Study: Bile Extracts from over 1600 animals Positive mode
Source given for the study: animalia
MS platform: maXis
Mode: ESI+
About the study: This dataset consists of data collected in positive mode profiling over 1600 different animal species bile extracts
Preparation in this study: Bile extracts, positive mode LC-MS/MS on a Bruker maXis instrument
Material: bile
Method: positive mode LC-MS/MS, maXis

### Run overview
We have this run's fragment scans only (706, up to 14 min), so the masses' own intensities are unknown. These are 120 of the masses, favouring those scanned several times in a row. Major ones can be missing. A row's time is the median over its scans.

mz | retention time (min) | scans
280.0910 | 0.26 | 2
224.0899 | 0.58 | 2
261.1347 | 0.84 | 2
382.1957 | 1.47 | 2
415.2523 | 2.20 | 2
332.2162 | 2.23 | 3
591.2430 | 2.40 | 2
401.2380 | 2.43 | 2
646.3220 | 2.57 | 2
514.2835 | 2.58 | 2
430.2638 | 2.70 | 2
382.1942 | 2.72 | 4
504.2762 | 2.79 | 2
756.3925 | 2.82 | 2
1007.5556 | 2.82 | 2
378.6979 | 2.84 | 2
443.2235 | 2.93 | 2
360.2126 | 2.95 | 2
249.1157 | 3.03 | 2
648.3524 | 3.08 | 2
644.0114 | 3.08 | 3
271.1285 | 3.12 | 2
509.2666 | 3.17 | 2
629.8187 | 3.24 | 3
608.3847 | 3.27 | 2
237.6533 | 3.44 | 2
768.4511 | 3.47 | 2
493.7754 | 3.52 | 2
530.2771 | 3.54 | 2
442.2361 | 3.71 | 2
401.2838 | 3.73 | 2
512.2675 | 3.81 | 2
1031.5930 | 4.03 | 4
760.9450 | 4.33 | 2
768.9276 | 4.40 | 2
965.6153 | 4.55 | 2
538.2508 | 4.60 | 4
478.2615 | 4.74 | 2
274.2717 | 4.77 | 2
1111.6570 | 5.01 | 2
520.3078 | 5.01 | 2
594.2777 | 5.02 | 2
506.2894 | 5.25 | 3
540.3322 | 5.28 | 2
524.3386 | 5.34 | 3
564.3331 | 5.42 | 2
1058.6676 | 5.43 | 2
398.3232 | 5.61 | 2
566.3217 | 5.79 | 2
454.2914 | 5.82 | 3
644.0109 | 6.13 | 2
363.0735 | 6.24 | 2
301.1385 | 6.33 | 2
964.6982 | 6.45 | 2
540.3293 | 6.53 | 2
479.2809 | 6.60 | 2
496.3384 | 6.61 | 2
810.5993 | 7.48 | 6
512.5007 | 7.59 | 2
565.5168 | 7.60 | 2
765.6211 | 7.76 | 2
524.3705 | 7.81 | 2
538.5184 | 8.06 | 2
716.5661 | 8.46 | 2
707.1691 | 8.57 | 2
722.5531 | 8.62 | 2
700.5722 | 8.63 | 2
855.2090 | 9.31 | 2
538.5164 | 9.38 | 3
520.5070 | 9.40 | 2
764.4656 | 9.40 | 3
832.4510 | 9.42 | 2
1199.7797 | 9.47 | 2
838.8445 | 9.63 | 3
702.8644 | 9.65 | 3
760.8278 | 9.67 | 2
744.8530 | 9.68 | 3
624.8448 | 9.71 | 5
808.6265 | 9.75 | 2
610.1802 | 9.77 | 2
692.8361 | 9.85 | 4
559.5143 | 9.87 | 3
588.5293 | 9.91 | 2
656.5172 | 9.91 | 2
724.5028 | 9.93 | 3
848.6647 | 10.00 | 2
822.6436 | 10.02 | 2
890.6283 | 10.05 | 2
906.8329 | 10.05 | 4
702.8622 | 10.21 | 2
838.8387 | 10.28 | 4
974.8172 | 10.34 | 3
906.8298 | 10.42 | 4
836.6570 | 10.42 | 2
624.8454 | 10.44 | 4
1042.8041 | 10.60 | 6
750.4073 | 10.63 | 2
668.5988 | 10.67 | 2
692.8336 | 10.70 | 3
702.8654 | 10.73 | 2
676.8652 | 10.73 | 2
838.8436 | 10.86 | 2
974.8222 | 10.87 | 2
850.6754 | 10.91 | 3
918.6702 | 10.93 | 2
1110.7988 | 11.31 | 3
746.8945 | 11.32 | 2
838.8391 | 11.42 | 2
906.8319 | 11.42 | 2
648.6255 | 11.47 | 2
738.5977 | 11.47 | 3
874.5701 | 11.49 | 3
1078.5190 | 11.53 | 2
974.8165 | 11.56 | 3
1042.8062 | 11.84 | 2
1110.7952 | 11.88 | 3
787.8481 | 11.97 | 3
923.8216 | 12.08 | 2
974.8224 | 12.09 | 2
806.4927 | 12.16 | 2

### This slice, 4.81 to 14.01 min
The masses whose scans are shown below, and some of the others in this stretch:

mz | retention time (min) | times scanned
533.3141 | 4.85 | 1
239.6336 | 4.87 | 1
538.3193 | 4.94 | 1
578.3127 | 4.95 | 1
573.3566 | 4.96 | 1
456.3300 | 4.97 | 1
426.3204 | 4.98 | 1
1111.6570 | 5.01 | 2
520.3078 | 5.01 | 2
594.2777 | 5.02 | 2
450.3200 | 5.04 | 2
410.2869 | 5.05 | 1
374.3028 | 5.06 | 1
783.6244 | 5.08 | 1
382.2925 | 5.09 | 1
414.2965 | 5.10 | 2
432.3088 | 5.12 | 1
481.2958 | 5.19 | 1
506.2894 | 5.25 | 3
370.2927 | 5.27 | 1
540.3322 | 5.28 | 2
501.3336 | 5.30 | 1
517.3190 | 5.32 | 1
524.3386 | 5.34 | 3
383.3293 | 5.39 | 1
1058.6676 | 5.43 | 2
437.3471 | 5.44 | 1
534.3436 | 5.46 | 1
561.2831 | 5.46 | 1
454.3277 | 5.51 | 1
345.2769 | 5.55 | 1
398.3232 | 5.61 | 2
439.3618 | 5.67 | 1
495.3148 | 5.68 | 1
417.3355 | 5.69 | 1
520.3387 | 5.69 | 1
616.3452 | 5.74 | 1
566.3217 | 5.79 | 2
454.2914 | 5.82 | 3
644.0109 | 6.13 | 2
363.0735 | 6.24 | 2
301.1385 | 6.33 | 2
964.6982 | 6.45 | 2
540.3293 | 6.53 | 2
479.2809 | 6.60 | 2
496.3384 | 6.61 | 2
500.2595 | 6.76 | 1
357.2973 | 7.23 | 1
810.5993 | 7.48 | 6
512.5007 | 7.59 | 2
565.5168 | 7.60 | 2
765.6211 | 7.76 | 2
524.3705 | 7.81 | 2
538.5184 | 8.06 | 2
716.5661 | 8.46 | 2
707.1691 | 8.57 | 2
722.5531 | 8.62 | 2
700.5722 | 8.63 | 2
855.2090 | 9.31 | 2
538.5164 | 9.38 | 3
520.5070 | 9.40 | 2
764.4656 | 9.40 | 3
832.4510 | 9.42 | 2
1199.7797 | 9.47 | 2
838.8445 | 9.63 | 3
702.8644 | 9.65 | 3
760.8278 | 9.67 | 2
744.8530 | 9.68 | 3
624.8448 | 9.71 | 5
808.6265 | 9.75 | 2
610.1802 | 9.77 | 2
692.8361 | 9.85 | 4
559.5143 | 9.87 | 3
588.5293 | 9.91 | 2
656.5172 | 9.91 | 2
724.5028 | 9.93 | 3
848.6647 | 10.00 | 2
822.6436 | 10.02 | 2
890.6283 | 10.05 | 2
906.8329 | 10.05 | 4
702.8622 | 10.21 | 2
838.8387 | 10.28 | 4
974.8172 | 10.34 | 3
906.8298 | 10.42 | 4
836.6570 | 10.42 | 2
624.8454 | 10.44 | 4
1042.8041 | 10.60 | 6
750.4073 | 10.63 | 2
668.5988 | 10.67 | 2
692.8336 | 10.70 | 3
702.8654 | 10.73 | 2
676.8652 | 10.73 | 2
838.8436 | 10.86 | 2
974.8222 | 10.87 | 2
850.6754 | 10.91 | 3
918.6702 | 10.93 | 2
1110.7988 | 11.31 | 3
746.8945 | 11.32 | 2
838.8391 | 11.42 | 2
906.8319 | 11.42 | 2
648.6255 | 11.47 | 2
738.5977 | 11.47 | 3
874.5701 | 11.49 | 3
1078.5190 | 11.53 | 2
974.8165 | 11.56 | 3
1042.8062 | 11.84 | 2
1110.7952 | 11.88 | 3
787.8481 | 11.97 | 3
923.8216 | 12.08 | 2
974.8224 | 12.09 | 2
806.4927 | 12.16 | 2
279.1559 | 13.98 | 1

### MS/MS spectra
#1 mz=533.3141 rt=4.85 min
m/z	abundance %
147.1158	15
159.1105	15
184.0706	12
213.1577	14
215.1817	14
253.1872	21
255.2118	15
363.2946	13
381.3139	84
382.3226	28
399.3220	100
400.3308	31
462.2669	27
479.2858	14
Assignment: The ion is C27H49O8S+. This scan alone may not settle the call.

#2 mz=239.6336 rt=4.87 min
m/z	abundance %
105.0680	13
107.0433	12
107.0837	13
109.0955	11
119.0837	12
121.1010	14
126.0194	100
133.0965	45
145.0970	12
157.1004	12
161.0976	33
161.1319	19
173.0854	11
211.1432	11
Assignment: No confident match or formula.

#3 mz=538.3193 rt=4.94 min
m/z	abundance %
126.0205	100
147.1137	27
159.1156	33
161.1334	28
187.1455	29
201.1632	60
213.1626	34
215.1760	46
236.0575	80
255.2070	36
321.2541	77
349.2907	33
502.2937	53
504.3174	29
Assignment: The ion is C29H48NO6S+. Estimated probability 0.99. Likely class: Steroids and steroid derivatives.
Peaks:
  126.0205 C2H8NO3S+
  159.1156 C12H15+
  201.1632 C15H21+
  213.1626 C16H21+
  236.0575 C8H14NO5S+
  321.2541 C24H33+
  502.2937 C29H44NO4S+ (loss of 2 H2O)

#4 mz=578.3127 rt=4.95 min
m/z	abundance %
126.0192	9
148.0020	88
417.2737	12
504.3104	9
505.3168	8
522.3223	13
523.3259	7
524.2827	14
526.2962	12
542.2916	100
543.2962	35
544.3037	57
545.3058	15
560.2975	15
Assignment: Ion C29H49NNaO7S+, likely [M+Na]+ of C29H49NO7S; structure open.

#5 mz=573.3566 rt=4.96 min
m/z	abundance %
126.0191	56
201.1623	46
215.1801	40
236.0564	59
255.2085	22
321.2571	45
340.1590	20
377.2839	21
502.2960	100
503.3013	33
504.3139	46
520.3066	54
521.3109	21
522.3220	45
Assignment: Appears at about the same time as scan 4, and together they fit one molecule, C29H49NO7S, as [M+Na]+ there and [M+NH4]+ here. That would make the ion C29H53N2O7S+.
Structure candidates for C29H49NO7S [M+NH4]+, most likely first:
  CC(C(=O)CCC(C)C1CCC2C3C(O)CC4CC(O)CCC4(C)C3CCC12C)C(=O)NCCS(=O)(=O)O (in silico), p=0.12
  not listed, p=0.88
Peaks:
  201.1623 C15H21+
  215.1801 C13H27S+
  236.0564 C8H14NO5S+
  255.2085 C19H27+
  321.2571 C21H37S+
  340.1590 C16H24N2O6+•
  377.2839 C24H41OS+
  502.2960 C29H44NO4S+
  520.3066 C29H46NO5S+ (loss of 2 H2O + NH3)

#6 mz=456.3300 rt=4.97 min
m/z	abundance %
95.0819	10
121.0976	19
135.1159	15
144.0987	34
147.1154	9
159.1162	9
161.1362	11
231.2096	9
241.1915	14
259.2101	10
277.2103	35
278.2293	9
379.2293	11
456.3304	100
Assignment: Ion formula probably C25H46NO6+. This scan alone may not settle the call.

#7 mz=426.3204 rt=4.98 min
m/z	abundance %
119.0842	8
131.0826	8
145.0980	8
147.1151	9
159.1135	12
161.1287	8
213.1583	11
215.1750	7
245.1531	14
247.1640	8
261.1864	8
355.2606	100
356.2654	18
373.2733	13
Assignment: Likely cholic acid, CC(CCC(=O)O)C1CCC2C3C(O)CC4CC(O)CCC4(C)C3CC(O)C12C or a close isomer (C24H40O5, [M+NH4]+). Estimated probability 0.81. Likely class: Steroids and steroid derivatives. This scan alone may not settle the call.
Structure candidates for C24H40O5 [M+NH4]+, most likely first:
  cholic acid, CC(CCC(=O)O)C1CCC2C3C(O)CC4CC(O)CCC4(C)C3CC(O)C12C, p=0.35
  Muricholic acid, CC(CCC(=O)O)C1CCC2C3C(O)C(O)C4CC(O)CCC4(C)C3CCC12C, p=0.18
  CC(CCC(=O)O)C1CC(O)C2C3CCC4CC(O)CCC4(C)C3C(O)CC12C, p=0.04
  not listed, p=0.43
Peaks:
  119.0842 C9H11+
  147.1151 C11H15+
  355.2606 C24H35O2+
  373.2733 C24H37O3+ (loss of 2 H2O + NH3)

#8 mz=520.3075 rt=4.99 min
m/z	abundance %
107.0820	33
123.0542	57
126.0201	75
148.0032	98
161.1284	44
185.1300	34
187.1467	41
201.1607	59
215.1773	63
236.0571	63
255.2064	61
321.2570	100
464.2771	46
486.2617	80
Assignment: Ion formula probably C29H46NO5S+. Another ion of the same compound would help confirm this. Estimated probability 0.88.
Peaks:
  126.0201 C2H8NO3S+
  187.1467 C14H19+
  215.1773 C16H23+
  236.0571 C8H14NO5S+
  464.2771 C26H42NO4S+ (loss of C3H4O)
  486.2617 C28H40NO4S+

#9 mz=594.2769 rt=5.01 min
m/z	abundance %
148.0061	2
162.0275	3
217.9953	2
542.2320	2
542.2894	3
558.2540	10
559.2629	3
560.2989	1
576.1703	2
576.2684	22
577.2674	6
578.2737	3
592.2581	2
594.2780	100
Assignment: Mass differences fit 2 H2O to 558.2540. Candidate ion formulas, none certain: C29H46ClNNaO8+, score 0.19.

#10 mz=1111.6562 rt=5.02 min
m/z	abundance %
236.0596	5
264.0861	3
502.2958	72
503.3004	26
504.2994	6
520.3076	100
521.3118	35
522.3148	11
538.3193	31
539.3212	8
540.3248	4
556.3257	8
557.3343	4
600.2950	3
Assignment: Ion formula probably C58H99N2O14S2+. Much of the strong signal is not assigned to this ion.

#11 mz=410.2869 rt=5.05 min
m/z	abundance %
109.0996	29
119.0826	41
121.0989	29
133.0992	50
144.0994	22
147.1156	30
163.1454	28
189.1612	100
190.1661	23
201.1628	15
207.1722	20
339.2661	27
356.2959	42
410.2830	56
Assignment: Low-mass fragments fit 147.1156 C11H15+, 109.0996 C8H13+.

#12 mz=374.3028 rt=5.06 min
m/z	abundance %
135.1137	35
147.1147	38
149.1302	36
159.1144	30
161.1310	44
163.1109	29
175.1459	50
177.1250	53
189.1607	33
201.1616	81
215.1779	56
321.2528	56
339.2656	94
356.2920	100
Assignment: Ion formula probably C24H40NO2+. Estimated probability 0.70.
Structure candidates, most likely first:
  CC(CCC(N)=O)C1CCC2C3CC=C4CC(O)CCC4(C)C3CCC12C as [M+H]+, p=0.18
  CC(CCC(N)=O)C1CCC2C3C(O)CC4CC(O)CCC4(C)C3CCC12C as [M+H-H2O]+, p=0.05
  CC(CCC(N)=O)C1CCC2C3CC(O)C4CC(O)CCC4(C)C3CCC12C as [M+H-H2O]+ (in silico), p=0.04
  not listed, p=0.73
Peaks:
  161.1310 C12H17+
  163.1109 C11H15O+
  175.1459 C13H19+
  201.1616 C15H21+
  215.1779 C16H23+
  339.2656 C24H35O+ (loss of H2O + NH3)
  356.2920 C24H38NO+ (loss of H2O)

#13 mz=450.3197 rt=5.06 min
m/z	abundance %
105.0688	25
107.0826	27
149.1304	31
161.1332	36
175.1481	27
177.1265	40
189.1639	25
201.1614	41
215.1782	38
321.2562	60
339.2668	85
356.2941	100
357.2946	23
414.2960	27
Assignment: glycodeoxycholic acid, CC(CCC(=O)NCC(=O)O)C1CCC2C3CCC4CC(O)CCC4(C)C3CC(O)C12C or a close isomer (C26H43NO5, [M+H]+). Estimated probability 0.92. Likely class: Steroids and steroid derivatives.
Structure candidates for C26H43NO5 [M+H]+, most likely first:
  glycodeoxycholic acid, CC(CCC(=O)NCC(=O)O)C1CCC2C3CCC4CC(O)CCC4(C)C3CC(O)C12C, p=0.31
  Glycoursodeoxycholic acid, CC(CCC(=O)NCC(=O)O)C1CCC2C3C(O)CC4CC(O)CCC4(C)C3CCC12C, p=0.11
  Glycohyodeoxycholic acid, CC(CCC(=O)NCC(=O)O)C1CCC2C3CC(O)C4CC(O)CCC4(C)C3CCC12C, p=0.05
  not listed, p=0.53
Peaks:
  105.0688 C8H9+
  177.1265 C12H17O+
  201.1614 C15H21+
  215.1782 C16H23+
  321.2562 C24H33+
  339.2668 C24H35O+
  356.2941 C24H38NO+ (loss of C2H6O4)
  414.2960 C26H40NO3+ (loss of 2 H2O)

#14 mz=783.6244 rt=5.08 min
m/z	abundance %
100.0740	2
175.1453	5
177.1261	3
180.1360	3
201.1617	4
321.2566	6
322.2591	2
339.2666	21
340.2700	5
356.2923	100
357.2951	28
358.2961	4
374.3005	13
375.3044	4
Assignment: The ion is C48H83N2O6+. Estimated probability 0.94. Likely class: Steroids and steroid derivatives.
Structure candidates for C24H41NO3 [2M+H]+, most likely first:
  CC(CCC(N)=O)C1CCC2C3CC(O)C4CC(O)CCC4(C)C3CCC12C (in silico), p=0.17
  CC(CCC(N)=O)C1CCC2C3C(O)CC4CC(O)CCC4(C)C3CCC12C, p=0.14
  not listed, p=0.69
Peaks:
  201.1617 C15H21+
  321.2566 C24H33+
  339.2666 C24H35O+
  356.2923 C24H38NO+

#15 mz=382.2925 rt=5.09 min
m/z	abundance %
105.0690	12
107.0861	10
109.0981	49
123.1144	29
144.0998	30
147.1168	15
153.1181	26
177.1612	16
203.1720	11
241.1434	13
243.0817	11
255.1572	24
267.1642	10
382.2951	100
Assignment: Ion formula probably C22H40NO4+. This scan alone may not settle the call. Much of the strong signal is not assigned to this ion.

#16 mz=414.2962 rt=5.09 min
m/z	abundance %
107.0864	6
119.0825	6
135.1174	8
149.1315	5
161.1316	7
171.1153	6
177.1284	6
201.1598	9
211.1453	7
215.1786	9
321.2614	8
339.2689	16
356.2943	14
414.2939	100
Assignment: Comes out with scan 13, and the two masses fit one molecule, C26H43NO5, as [M+H]+ there and [M+H-2H2O]+ here. Going by this scan only: Low-mass fragments fit 171.1153 C13H15+, 161.1316 C12H17+, 149.1315 C11H17+.

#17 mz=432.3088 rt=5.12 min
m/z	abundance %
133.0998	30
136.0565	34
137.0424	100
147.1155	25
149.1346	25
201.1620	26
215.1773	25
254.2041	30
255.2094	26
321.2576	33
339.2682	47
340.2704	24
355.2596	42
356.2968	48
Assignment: The ion is C26H42NO4+.

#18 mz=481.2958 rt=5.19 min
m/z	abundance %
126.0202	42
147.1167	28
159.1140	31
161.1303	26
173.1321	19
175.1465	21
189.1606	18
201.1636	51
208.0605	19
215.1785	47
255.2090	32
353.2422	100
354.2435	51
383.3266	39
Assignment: Ion formula probably C27H45O5S+. This scan alone may not settle the call. Much of the strong signal is not assigned to this ion.

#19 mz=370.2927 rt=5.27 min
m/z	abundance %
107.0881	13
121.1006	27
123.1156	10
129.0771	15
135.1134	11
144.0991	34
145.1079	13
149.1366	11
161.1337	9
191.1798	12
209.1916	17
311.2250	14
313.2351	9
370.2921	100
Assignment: The ion is C21H40NO4+.

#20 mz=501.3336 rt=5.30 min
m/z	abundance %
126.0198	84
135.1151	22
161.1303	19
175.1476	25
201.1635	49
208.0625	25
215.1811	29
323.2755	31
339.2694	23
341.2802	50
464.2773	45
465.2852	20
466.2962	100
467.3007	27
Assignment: Likely Taurolithocholic acid, CC(CCC(=O)NCCS(=O)(=O)O)C1CCC2C3CCC4CC(O)CCC4(C)C3CCC12C or a close isomer (C26H45NO5S, [M+NH4]+). Estimated probability 0.90.
Structure candidates for C26H45NO5S [M+NH4]+, most likely first:
  Taurolithocholic acid, CC(CCC(=O)NCCS(=O)(=O)O)C1CCC2C3CCC4CC(O)CCC4(C)C3CCC12C, p=0.40
  CC(CCC(=O)NCCS(=O)(=O)O)C1CCC2C3CCC4CC(O)CCC4(C)C3CC(C)C12, p=0.03
  not listed, p=0.57
Peaks:
  135.1151 C10H15+
  175.1476 C13H19+
  201.1635 C15H21+
  208.0625 C7H14NO4S+
  215.1811 C13H27S+
  323.2755 C21H39S+
  339.2694 C21H39OS+
  341.2802 C24H37O+
  465.2852 C26H43NO4S+•
  466.2962 C26H44NO4S+ (loss of H2O + NH3)

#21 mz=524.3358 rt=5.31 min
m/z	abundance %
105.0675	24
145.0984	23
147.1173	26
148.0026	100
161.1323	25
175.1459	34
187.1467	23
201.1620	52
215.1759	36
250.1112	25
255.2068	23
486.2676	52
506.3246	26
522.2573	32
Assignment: Ion formula probably C29H50NO5S+. This scan alone may not settle the call.

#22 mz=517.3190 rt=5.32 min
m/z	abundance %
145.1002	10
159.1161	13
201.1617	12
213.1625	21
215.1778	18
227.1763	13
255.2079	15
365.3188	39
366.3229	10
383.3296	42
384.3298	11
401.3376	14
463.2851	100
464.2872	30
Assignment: Ion C27H49O7S+, likely [M+H]+ of C27H48O7S; structure open. Estimated probability 0.89. Likely class: Steroids and steroid derivatives.
Structure candidates for C27H48O7S [M+H]+, most likely first:
  CC(CCCC(C)C1CCC2C3C(O)CC4CC(O)CCC4(C)C3CC(O)C12C)COS(=O)(=O)O (in silico), p=0.13
  not listed, p=0.87
Peaks:
  145.1002 C11H13+
  159.1161 C12H15+
  201.1617 C15H21+
  213.1625 C16H21+
  215.1778 C16H23+
  255.2079 C19H27+
  383.3296 C24H47OS+
  463.2851 C27H43O4S+ (loss of 3 H2O)

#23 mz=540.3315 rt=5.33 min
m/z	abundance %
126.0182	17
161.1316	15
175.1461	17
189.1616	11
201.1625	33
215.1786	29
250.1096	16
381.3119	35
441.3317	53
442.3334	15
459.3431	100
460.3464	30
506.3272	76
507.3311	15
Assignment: Ion formula probably C29H50NO6S+. Estimated probability 0.65.
Peaks:
  126.0182 C5H4NO3+
  161.1316 C12H17+
  175.1461 C13H19+
  189.1616 C14H21+
  201.1625 C15H21+
  215.1786 C16H23+
  250.1096 C10H20NO4S+
  381.3119 C27H41O+
  441.3317 C29H45O3+
  459.3431 C29H47O4+ (loss of H3NO2S)

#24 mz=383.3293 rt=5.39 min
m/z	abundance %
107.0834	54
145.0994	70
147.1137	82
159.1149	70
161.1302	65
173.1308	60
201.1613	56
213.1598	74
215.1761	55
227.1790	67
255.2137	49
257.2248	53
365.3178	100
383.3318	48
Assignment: Ion C27H43O+, likely [M+H-2H2O]+ of C27H46O3; structure open. Estimated probability 0.89. Likely class: Steroids and steroid derivatives.
Peaks:
  145.0994 C11H13+
  159.1149 C12H15+
  173.1308 C13H17+
  201.1613 C15H21+
  227.1790 C17H23+
  257.2248 C19H29+
  365.3178 C27H41+ (loss of H2O)
  383.3318 precursor

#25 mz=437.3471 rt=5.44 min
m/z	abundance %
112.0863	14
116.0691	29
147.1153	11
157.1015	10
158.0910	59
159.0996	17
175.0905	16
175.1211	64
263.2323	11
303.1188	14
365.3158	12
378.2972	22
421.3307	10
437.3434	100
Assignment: Ion C24H45N4O3+, likely [M+H]+ of C24H44N4O3; structure open. Estimated probability 0.78. Likely class: Carboxylic acids and derivatives.
Peaks:
  112.0863 C5H10N3+
  116.0691 C5H10NO2+
  147.1153 C11H15+
  158.0910 C6H12N3O2+
  159.0996 C8H15O3+
  175.1211 C11H15N2+
  263.2323 C13H31N2O3+
  365.3158 C22H41N2O2+ (loss of C2H4N2O)
  378.2972 C23H40NO3+ (loss of CH5N3)
  437.3434 precursor

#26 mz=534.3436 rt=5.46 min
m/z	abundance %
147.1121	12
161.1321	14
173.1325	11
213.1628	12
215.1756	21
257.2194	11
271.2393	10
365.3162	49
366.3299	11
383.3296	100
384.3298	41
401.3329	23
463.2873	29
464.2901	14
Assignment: Ion formula probably C27H52NO7S+. Another ion of the same compound would help confirm this.

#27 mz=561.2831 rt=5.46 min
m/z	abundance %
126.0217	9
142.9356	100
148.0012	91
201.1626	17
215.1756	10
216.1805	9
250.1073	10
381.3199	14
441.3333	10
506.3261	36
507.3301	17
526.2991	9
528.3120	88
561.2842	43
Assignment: No annotation.

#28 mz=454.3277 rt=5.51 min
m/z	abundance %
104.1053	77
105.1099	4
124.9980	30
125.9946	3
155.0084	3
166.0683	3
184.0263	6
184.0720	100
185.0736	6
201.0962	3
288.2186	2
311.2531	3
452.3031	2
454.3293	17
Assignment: Likely the lipid LPC O-14:0 (C22H48NO6P, [M+H]+). Estimated probability 0.78.
Peaks:
  104.1053 C5H14NO+
  124.9980 C2H6O4P+
  184.0720 C5H15NO4P+
  454.3293 precursor

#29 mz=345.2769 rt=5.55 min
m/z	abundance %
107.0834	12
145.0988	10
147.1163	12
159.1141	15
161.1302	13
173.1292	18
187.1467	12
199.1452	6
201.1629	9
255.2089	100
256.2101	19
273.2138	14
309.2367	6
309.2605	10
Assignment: The ion is C23H37O2+. Estimated probability 0.97. Likely class: Steroids and steroid derivatives. This scan alone may not settle the call.
Structure candidates for C23H36O2 [M+H]+, most likely first:
  CC(=O)C(C)C1CCC2C3CC=C4CC(O)CCC4(C)C3CCC12C, p=0.35
  C=C=CC(O)C1CCC2C3CCC4CC(O)CCC4(C)C3CCC12C, p=0.04
  CC(=O)C(C)C1CCC2C3CCC4C(CCC5(O)CC45)C3CCC12C, p=0.04
  CC(C1CO1)C1CCC2C3CC=C4CC(O)CCC4(C)C3CCC12C, p=0.03
  not listed, p=0.54
Peaks:
  147.1163 C11H15+
  187.1467 C14H19+
  201.1629 C15H21+
  255.2089 C19H27+ (loss of C4H10O2)

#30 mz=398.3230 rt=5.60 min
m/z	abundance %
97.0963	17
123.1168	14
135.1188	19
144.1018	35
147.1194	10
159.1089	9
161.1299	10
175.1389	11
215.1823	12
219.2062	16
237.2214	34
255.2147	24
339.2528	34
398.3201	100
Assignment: Low-mass fragments fit 144.1018 C7H14NO2+, 123.1168 C9H15+.

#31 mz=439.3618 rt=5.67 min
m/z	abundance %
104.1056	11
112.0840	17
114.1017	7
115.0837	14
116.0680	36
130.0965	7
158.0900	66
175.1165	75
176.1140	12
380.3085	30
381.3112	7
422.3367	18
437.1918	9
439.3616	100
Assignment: The ion is C24H47N4O3+. This scan alone may not settle the call.

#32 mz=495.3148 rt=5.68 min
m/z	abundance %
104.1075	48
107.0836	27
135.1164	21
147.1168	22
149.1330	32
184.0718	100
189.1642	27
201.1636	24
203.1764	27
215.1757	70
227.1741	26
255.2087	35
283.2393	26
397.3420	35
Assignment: Low-mass fragments fit 135.1164 C10H15+.

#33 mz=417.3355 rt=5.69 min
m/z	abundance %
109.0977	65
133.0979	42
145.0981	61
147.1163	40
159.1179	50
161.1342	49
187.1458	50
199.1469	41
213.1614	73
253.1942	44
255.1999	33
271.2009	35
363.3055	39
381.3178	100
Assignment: The ion is C27H45O3+. This scan alone may not settle the call.

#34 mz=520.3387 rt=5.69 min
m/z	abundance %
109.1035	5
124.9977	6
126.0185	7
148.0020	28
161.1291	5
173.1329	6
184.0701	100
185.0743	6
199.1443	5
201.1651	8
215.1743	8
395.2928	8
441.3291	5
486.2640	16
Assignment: The ion is C26H51NO7P+.

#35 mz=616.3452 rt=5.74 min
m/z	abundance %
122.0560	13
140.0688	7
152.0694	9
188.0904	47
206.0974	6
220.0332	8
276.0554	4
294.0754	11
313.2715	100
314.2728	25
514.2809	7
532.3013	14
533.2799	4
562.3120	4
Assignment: Ion C27H55NO12P+, likely [M+H]+ of C27H54NO12P; structure open. Estimated probability 0.89. Likely class: Glycerophospholipids.
Structure candidates for C27H54NO12P [M+H]+, most likely first:
  CCCCCCCCCCCCCCCC(=O)OCC(O)COP(=O)(O)OCCNCC1(O)OCC(O)C(O)C1O, p=0.41
  CCCCCCCCCCCCCCCC(=O)OC(CO)COP(=O)(O)OCCNCC1(O)OCC(O)C(O)C1O, p=0.13
  not listed, p=0.46
Peaks:
  140.0688 C7H10NO2+
  152.0694 C8H10NO2+
  188.0904 C8H14NO4+
  313.2715 C19H37O3+
  532.3013 C26H47NO8P+
  562.3120 C27H49NO9P+ (loss of 3 H2O)

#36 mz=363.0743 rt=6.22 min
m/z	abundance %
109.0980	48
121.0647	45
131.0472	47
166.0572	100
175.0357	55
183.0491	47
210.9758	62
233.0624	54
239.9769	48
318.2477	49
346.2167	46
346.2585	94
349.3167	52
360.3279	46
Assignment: The ion is C19H17NaO4P+. Another ion of the same compound would help confirm this.

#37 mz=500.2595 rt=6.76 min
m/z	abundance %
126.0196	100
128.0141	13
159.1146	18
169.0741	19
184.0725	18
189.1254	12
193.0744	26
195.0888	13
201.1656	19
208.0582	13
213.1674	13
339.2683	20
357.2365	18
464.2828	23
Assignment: Mass differences fit HCl to 464.2828.

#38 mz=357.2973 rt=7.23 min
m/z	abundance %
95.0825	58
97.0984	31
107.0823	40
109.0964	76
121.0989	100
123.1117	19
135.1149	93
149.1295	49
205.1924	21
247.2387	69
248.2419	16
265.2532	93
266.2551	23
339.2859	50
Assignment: Ion formula probably C21H41O4+. Another ion of the same compound would help confirm this. Much of the strong signal is not assigned to this ion.

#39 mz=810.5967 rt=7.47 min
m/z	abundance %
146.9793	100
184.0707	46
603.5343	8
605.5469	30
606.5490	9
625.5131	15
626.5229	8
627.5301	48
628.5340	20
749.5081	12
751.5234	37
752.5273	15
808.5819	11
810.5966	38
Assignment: The ion is C44H86NNaO8P+. This scan alone may not settle the call. Estimated probability 0.93.
Peaks:
  751.5234 C41H77NaO8P+ (loss of C3H9N)
  810.5966 precursor

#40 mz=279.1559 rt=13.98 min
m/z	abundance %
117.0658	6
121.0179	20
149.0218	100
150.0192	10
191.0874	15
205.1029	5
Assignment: Ion formula probably C14H24NaO4+.

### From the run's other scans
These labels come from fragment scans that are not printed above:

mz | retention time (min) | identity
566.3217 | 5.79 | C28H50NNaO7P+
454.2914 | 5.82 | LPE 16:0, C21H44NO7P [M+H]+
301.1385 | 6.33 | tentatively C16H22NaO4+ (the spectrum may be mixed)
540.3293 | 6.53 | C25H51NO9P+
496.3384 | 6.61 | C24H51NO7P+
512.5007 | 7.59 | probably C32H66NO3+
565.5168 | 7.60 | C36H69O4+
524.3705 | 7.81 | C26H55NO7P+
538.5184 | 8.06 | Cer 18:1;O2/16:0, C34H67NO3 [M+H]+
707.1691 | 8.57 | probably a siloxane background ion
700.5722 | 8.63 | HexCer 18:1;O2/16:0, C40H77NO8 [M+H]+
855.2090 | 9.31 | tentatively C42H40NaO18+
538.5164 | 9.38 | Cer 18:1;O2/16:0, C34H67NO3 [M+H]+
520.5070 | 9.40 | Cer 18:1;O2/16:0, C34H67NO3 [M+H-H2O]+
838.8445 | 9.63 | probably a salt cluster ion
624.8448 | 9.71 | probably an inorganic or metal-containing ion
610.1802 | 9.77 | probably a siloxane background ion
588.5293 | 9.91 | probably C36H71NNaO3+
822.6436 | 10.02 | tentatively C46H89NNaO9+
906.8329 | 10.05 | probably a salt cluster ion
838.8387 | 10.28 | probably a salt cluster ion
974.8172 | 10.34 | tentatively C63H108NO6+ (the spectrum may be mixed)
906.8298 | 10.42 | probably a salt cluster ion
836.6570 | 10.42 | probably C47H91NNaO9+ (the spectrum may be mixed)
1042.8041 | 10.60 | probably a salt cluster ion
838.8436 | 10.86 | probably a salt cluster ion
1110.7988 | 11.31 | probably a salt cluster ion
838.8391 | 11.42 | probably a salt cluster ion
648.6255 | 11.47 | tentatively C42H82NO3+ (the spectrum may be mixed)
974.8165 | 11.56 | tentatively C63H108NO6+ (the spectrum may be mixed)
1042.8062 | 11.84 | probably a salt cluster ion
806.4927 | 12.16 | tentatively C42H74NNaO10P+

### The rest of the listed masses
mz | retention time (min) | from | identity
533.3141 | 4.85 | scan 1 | probably C27H49O8S+
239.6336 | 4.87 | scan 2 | unassigned
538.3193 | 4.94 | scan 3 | C29H48NO6S+
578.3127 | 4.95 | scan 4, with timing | probably [M+Na]+ of the molecule that gives 573.3566 (C29H49NO7S)
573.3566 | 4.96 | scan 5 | probably C29H49NO7S [M+NH4]+
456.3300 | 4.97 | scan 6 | tentatively C25H46NO6+
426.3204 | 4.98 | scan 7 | likely cholic acid or an isomer, C24H40O5 [M+NH4]+
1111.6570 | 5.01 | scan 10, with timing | probably [2M+H]+ of the molecule that gives 573.3566 (C29H49NO7S)
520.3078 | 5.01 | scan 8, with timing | probably [M+H-2H2O]+ of the molecule that gives 573.3566 (C29H49NO7S)
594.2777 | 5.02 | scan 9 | unassigned
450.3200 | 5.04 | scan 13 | glycodeoxycholic acid or an isomer, C26H43NO5 [M+H]+
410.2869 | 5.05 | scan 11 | unassigned
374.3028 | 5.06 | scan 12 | tentatively C24H40NO2+
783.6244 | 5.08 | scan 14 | C48H83N2O6+
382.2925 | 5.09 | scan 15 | tentatively C22H40NO4+ (the spectrum may be mixed)
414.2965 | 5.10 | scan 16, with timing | probably [M+H-2H2O]+ of the molecule that gives 450.3200 (glycodeoxycholic acid or an isomer)
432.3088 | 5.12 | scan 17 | probably C26H42NO4+
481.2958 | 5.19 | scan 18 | tentatively C27H45O5S+ (the spectrum may be mixed)
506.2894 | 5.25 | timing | probably [M+Na]+ of the molecule that gives 501.3336 (likely Taurolithocholic acid or an isomer)
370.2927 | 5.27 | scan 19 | probably C21H40NO4+
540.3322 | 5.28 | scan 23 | tentatively C29H50NO6S+
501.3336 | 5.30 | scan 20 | likely Taurolithocholic acid or an isomer, C26H45NO5S [M+NH4]+
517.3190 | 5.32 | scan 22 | probably C27H48O7S [M+H]+
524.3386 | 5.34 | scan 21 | tentatively C29H50NO5S+
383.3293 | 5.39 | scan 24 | probably C27H46O3 [M+H-2H2O]+
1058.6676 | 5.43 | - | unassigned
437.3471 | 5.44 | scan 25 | probably C24H44N4O3 [M+H]+
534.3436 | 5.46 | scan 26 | tentatively C27H52NO7S+
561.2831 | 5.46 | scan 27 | unassigned
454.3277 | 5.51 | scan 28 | likely LPC O-14:0, C22H48NO6P [M+H]+
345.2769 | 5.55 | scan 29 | probably C23H37O2+
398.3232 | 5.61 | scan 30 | unassigned
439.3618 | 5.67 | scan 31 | probably C24H47N4O3+
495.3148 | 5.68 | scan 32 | unassigned
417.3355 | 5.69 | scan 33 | probably C27H45O3+
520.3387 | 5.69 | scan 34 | probably C26H51NO7P+
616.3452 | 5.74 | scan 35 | probably C27H54NO12P [M+H]+
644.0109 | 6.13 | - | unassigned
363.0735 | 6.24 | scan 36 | probably C19H17NaO4P+
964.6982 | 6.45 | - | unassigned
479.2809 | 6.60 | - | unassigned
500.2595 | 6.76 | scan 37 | unassigned
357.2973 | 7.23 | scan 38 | tentatively C21H41O4+ (the spectrum may be mixed)
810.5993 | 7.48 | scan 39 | probably C44H86NNaO8P+
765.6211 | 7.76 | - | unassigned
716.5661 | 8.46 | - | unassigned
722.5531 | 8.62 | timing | probably [M+Na]+ of the molecule that gives 700.5722 (HexCer 18:1;O2/16:0)
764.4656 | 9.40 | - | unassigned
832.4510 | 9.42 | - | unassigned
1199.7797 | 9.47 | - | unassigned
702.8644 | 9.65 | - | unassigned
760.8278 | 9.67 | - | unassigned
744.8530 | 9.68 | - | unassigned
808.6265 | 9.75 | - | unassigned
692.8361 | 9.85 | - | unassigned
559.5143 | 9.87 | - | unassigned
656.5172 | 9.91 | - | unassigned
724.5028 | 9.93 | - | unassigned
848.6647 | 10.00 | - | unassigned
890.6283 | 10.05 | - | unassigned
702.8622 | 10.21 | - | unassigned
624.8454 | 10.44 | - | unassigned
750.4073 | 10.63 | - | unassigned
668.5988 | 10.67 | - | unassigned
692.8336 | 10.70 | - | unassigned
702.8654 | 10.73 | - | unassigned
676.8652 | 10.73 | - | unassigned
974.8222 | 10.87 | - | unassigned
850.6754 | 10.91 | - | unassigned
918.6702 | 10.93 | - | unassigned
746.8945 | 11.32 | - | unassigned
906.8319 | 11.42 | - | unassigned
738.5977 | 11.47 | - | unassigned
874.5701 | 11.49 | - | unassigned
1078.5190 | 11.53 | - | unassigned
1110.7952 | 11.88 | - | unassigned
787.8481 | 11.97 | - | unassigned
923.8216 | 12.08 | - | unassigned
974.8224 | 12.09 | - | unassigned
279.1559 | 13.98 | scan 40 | tentatively C14H24NaO4+

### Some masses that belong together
- At 4.96 min, 4 masses probably come from one molecule, C29H49NO7S: 573.3566 [M+NH4]+, 578.3127 [M+Na]+, 520.3078 [M+H-2H2O]+ and 1111.6570 [2M+H]+.
- At 5.04 min, 2 masses probably come from one molecule, glycodeoxycholic acid or an isomer (C26H43NO5): 450.3200 [M+H]+ and 414.2965 [M+H-2H2O]+.
- At 5.30 min, 2 masses probably come from one molecule, likely Taurolithocholic acid or an isomer (C26H45NO5S): 501.3336 [M+NH4]+ and 506.2894 [M+Na]+.
- At 8.63 min, 2 masses probably come from one molecule, HexCer 18:1;O2/16:0 (C40H77NO8): 700.5722 [M+H]+ and 722.5531 [M+Na]+.